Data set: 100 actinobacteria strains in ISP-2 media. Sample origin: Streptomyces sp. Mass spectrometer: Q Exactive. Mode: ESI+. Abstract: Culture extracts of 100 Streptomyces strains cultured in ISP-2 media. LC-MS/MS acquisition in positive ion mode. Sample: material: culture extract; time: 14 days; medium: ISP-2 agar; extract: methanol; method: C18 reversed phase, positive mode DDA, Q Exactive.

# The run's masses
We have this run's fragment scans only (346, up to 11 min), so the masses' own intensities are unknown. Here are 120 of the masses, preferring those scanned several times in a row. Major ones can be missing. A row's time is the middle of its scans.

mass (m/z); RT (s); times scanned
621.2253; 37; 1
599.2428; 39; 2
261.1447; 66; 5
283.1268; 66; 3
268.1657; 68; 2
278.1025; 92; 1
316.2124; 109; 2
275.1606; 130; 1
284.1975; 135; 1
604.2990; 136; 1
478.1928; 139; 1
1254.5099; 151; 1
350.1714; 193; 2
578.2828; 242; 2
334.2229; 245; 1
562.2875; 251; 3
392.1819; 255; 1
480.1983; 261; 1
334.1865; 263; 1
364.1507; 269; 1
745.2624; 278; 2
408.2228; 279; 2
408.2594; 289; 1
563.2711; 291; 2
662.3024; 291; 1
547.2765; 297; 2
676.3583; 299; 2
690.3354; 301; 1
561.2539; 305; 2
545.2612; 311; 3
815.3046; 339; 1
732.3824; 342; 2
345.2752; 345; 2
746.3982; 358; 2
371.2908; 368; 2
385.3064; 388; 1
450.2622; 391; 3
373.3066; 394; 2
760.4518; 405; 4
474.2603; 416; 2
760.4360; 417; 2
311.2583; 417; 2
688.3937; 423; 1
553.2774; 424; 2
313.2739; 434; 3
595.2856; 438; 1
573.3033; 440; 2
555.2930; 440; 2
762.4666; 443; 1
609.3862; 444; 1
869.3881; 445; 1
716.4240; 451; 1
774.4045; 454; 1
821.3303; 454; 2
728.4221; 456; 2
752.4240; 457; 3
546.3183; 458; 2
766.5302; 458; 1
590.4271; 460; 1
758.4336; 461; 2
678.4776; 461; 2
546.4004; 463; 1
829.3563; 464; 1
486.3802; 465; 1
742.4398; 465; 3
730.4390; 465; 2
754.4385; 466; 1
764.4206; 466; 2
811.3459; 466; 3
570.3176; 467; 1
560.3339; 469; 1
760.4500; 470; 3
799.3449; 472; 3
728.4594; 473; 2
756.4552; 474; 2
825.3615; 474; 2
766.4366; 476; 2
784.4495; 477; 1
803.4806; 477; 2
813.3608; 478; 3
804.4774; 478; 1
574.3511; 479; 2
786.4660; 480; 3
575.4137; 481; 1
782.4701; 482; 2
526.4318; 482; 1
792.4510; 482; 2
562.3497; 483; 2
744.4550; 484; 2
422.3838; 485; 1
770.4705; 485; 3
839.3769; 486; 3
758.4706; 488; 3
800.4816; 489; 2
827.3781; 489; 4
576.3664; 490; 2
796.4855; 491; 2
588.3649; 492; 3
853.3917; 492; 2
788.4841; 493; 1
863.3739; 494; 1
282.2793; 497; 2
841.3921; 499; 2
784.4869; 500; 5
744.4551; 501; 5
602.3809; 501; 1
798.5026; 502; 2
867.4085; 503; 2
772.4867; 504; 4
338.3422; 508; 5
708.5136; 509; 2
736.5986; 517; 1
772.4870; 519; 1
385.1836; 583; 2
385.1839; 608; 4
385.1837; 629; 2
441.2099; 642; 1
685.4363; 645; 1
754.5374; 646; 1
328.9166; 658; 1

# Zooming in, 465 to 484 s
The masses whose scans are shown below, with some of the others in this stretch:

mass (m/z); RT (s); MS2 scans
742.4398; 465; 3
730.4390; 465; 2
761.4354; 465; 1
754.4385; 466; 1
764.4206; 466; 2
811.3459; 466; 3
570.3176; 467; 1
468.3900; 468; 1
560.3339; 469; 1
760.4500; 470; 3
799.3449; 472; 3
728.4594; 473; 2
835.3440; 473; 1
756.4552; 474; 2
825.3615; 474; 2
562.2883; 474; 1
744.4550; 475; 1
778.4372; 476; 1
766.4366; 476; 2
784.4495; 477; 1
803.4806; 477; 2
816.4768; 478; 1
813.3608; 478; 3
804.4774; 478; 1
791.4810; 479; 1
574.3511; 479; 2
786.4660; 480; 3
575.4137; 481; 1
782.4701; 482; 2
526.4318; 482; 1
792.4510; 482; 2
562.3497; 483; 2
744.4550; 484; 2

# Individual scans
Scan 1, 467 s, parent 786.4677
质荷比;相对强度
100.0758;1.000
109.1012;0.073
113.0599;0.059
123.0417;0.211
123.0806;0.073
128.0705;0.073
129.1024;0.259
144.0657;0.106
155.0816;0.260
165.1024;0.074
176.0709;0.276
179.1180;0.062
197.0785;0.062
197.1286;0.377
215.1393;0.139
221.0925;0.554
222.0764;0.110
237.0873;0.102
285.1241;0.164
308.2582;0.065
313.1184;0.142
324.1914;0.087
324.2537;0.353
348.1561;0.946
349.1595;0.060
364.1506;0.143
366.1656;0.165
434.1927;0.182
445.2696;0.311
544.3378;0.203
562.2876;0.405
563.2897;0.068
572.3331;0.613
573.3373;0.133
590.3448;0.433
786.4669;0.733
By mass alone: 165.1024 C9H13N2O+, 155.0816 C7H11N2O2+, 144.0657 C6H10NO3+, 129.1024 C6H13N2O+, 100.0758 C5H10NO+. No confident formula. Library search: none.

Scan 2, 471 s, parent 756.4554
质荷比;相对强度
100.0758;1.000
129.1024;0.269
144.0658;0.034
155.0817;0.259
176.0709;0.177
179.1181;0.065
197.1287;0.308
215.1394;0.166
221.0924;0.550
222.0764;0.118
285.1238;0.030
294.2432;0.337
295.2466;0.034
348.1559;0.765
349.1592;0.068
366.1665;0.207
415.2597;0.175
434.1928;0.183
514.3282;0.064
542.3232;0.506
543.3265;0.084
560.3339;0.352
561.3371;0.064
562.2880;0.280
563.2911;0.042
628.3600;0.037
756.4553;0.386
C40H62N5O9+; most likely C40H61N5O9 as [M+H]+. No structure assigned. A better scan would help confirm this. Estimated probability 0.74.

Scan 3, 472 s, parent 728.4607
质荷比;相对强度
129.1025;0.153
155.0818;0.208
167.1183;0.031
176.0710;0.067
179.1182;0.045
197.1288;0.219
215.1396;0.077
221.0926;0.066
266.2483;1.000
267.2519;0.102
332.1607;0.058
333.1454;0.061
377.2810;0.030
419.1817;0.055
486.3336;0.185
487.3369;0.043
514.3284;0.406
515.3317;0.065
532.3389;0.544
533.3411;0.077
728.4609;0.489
By mass alone: 155.0818 C7H11N2O2+, 129.1025 C6H13N2O+. Ranked ion formulas (unconfirmed): C44H62N3O6+ 0.10. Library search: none.

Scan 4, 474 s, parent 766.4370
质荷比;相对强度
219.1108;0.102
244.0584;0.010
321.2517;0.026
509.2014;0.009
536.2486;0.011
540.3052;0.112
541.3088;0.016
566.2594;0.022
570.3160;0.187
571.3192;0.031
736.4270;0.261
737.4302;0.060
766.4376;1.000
C39H61N5NaO9+; most likely C39H61N5O9 as [M+Na]+. No structure assigned. Estimated probability 0.95. Class: Carboxylic acids and derivatives.
Ranked candidates for C39H61N5O9 [M+Na]+: 15% CCCCCCCCCCCC(=O)N(O)CCCCC(NC(=O)C1(C)COC(c2ccccc2O)=N1)C(=O)OC(C)CC(=O)NC1CCCCNC1=O (in silico) | 85% something else

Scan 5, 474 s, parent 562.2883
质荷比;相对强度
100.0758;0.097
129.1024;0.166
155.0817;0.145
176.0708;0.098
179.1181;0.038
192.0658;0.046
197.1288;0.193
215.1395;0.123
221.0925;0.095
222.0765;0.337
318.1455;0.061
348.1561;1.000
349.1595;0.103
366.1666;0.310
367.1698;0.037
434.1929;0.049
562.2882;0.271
Ion formula probably C27H40N5O8+. Estimated probability 0.81.

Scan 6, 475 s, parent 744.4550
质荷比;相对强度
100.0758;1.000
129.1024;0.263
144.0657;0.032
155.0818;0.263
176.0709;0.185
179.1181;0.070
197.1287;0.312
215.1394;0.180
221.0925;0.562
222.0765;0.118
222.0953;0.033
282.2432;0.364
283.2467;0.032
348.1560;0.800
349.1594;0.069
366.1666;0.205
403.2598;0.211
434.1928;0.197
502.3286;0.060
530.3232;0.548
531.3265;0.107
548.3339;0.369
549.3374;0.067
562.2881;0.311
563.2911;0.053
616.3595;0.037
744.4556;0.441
Elutes with scan 4, and the two masses fit one molecule, C39H61N5O9, as [M+Na]+ there and [M+H]+ here. So this ion is probably C39H62N5O9+.
Ranked candidates for C39H61N5O9 [M+H]+: 10% CCCCCCCCCCCC(=O)N(O)CCCCC(NC(=O)C1(C)COC(c2ccccc2O)=N1)C(=O)OC(C)CC(=O)NC1CCCCNC1=O (in silico) | 90% something else

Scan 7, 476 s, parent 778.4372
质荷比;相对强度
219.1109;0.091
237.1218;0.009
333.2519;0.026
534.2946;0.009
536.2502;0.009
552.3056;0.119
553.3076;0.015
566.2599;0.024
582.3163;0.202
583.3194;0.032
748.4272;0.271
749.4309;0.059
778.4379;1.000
Appears at about the same time as scan 2, and the two masses fit one molecule, C40H61N5O9, as [M+H]+ there and [M+Na]+ here. That would make the ion C40H61N5NaO9+.

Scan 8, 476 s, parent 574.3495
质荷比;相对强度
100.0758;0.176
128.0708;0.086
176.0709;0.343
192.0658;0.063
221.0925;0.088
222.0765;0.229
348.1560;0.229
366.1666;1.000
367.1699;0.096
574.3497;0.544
Fragment formulas: 366.1666 C17H24N3O6+, 348.1560 C17H22N3O5+, 222.0765 C11H12NO4+, 221.0925 C11H13N2O3+, 176.0709 C10H10NO2+, 100.0758 C5H10NO+. C31H48N3O7+; most likely C31H47N3O7 as [M+H]+. No structure assigned. Estimated probability 0.77.

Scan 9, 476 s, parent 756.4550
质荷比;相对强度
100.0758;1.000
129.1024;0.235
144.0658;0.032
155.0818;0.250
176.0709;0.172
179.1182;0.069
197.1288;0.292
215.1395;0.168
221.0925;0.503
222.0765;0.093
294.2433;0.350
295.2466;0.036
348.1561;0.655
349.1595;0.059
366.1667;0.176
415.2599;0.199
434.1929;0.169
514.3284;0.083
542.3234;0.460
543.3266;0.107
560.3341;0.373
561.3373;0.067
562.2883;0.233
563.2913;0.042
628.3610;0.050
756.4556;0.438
C40H62N5O9+; most likely C40H61N5O9 as [M+H]+. No structure assigned. A better scan would help confirm this. Estimated probability 0.79.

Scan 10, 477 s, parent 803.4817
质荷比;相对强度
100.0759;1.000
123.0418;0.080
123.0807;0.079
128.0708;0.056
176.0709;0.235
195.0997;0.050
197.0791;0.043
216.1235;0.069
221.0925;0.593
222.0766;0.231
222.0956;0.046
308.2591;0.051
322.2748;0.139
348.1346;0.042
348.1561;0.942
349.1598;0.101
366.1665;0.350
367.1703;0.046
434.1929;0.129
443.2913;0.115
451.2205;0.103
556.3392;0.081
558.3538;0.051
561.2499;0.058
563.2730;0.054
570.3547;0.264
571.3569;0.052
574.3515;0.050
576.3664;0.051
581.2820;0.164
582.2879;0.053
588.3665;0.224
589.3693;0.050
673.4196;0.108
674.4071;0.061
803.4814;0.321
By mass alone: 128.0708 C6H10NO2+, 123.0807 C8H11O+, 100.0759 C5H10NO+. No confident formula. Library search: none.

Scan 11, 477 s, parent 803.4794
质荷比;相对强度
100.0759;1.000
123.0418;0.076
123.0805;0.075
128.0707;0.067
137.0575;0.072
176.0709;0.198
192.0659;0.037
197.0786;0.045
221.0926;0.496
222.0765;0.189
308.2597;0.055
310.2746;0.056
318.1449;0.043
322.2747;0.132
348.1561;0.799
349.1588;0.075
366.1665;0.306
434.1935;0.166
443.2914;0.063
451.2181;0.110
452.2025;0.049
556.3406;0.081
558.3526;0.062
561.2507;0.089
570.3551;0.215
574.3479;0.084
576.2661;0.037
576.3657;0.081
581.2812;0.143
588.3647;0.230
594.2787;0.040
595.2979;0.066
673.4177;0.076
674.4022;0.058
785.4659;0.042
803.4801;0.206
By mass alone: 128.0707 C6H10NO2+, 123.0805 C8H11O+, 100.0759 C5H10NO+. No confident formula. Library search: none.

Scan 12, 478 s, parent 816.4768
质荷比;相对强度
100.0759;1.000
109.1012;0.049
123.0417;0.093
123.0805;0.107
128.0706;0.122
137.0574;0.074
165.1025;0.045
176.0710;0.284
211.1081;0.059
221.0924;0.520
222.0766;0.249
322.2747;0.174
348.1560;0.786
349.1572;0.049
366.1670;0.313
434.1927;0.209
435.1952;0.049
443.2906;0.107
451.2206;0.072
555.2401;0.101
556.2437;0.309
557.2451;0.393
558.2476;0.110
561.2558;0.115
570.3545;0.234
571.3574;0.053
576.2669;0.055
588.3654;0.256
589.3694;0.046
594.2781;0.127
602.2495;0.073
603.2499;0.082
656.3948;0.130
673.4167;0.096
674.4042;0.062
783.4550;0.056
By mass alone: 128.0706 C6H10NO2+, 123.0805 C8H11O+, 100.0759 C5H10NO+. No confident formula. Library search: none.

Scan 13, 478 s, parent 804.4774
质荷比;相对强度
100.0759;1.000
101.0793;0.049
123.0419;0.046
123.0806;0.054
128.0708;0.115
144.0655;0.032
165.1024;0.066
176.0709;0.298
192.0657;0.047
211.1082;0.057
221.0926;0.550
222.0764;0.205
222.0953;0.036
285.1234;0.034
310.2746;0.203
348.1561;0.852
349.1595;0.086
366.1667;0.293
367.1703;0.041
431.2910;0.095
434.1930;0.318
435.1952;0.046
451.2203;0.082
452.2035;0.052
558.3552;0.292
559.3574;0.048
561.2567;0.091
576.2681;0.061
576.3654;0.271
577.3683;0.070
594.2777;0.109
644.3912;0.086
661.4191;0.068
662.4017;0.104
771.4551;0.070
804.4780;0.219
C41H66N5O11+; most likely C41H65N5O11 as [M+H]+. No structure assigned. Estimated probability 0.72. Class: Carboxylic acids and derivatives.

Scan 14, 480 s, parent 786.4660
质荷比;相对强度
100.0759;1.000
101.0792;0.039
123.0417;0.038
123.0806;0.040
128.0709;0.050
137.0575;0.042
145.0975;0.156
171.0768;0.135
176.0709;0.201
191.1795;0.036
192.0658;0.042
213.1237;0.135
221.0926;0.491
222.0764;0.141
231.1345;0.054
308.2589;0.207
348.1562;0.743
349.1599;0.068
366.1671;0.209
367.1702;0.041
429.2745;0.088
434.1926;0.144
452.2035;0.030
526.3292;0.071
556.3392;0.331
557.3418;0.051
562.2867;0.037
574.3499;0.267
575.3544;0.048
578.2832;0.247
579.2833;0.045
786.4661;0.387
Comes out with scan 13, and together they fit one molecule, C41H65N5O11, as [M+H]+ there and [M+H-H2O]+ here. The ion is then C41H64N5O10+.
Ranked candidates for C41H63N5O10 [M+H]+: 20% CCCCCCCCC=CCCCC(=O)N(O)CCCCC(NC(=O)C1(C)COC(c2ccccc2O)=N1)C(=O)OC(C)CC(=O)NC1CCCCN(O)C1=O | 10% Nocardimicin D, CCCCCCCCCCCCCC(OC(=O)C(CCCCN(O)C(C)=O)NC(=O)c1coc(-c2ccccc2O)n1)C(C)C(=O)NC1CCCCN(O)C1=O | 5% CCCCCCCCCCCC=CC(=O)N(O)CCCCC(NC(=O)C1COC(c2c(C)cccc2O)=N1)C(=O)OC(C)CC(=O)NC1CCCCN(O)C1=O | 4% CCCCCCCCC=CCCCC(=O)N(O)CCCCC(NC(=O)C1(C)COC(c2cccc(O)c2)=N1)C(=O)OC(C)CC(=O)NC1CCCCN(O)C1=O (in silico) | 61% something else

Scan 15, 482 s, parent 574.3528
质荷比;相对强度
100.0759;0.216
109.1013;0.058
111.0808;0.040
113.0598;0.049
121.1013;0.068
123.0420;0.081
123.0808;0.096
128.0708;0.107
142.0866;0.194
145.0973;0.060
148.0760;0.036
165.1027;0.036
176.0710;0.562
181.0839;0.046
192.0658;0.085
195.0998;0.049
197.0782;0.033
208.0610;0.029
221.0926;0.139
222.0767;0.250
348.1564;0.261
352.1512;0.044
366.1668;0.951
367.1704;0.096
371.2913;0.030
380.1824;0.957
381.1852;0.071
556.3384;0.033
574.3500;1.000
C31H48N3O7+; most likely C31H47N3O7 as [M+H]+. No structure assigned. Estimated probability 0.73.

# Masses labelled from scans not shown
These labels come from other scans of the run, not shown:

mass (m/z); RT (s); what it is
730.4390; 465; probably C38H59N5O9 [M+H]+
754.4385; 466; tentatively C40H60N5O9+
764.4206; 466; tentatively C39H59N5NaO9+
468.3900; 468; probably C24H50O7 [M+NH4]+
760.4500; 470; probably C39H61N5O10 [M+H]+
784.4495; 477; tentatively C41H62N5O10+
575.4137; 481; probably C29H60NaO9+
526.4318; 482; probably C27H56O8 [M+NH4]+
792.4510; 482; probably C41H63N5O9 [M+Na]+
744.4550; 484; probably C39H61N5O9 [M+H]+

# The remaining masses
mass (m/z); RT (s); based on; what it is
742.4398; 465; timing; probably [M+H-H2O]+ of the molecule that gives 760.4500 (C39H61N5O10)
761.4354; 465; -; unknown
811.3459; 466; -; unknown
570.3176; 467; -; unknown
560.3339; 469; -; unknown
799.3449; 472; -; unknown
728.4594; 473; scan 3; unknown
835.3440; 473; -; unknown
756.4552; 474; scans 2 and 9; probably C40H61N5O9 [M+H]+
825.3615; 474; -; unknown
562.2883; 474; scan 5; tentatively C27H40N5O8+
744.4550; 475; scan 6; probably C39H61N5O9 [M+H]+
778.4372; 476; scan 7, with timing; probably [M+Na]+ of the molecule that gives 756.4552 (C40H61N5O9)
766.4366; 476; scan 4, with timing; probably [M+Na]+ of the molecule that gives 744.4550 (C39H61N5O9)
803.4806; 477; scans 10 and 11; unknown
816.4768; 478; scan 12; unknown
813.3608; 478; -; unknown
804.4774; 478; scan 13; probably C41H65N5O11 [M+H]+
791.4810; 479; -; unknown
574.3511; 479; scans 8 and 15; probably C31H47N3O7 [M+H]+
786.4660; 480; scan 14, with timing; probably [M+H-H2O]+ of the molecule that gives 804.4774 (C41H65N5O11)
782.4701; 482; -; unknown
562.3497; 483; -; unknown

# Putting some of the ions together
- At 470 s, 2 masses probably come from one molecule, C39H61N5O10: 760.4500 [M+H]+ and 742.4398 [M+H-H2O]+.
- At 474 s, 2 masses probably come from one molecule, C40H61N5O9: 756.4552 [M+H]+ and 778.4372 [M+Na]+.
- At 475 s, 2 masses probably come from one molecule, C39H61N5O9: 744.4550 [M+H]+ and 766.4366 [M+Na]+.
- At 478 s, 2 masses probably come from one molecule, C41H65N5O11: 804.4774 [M+H]+ and 786.4660 [M+H-H2O]+.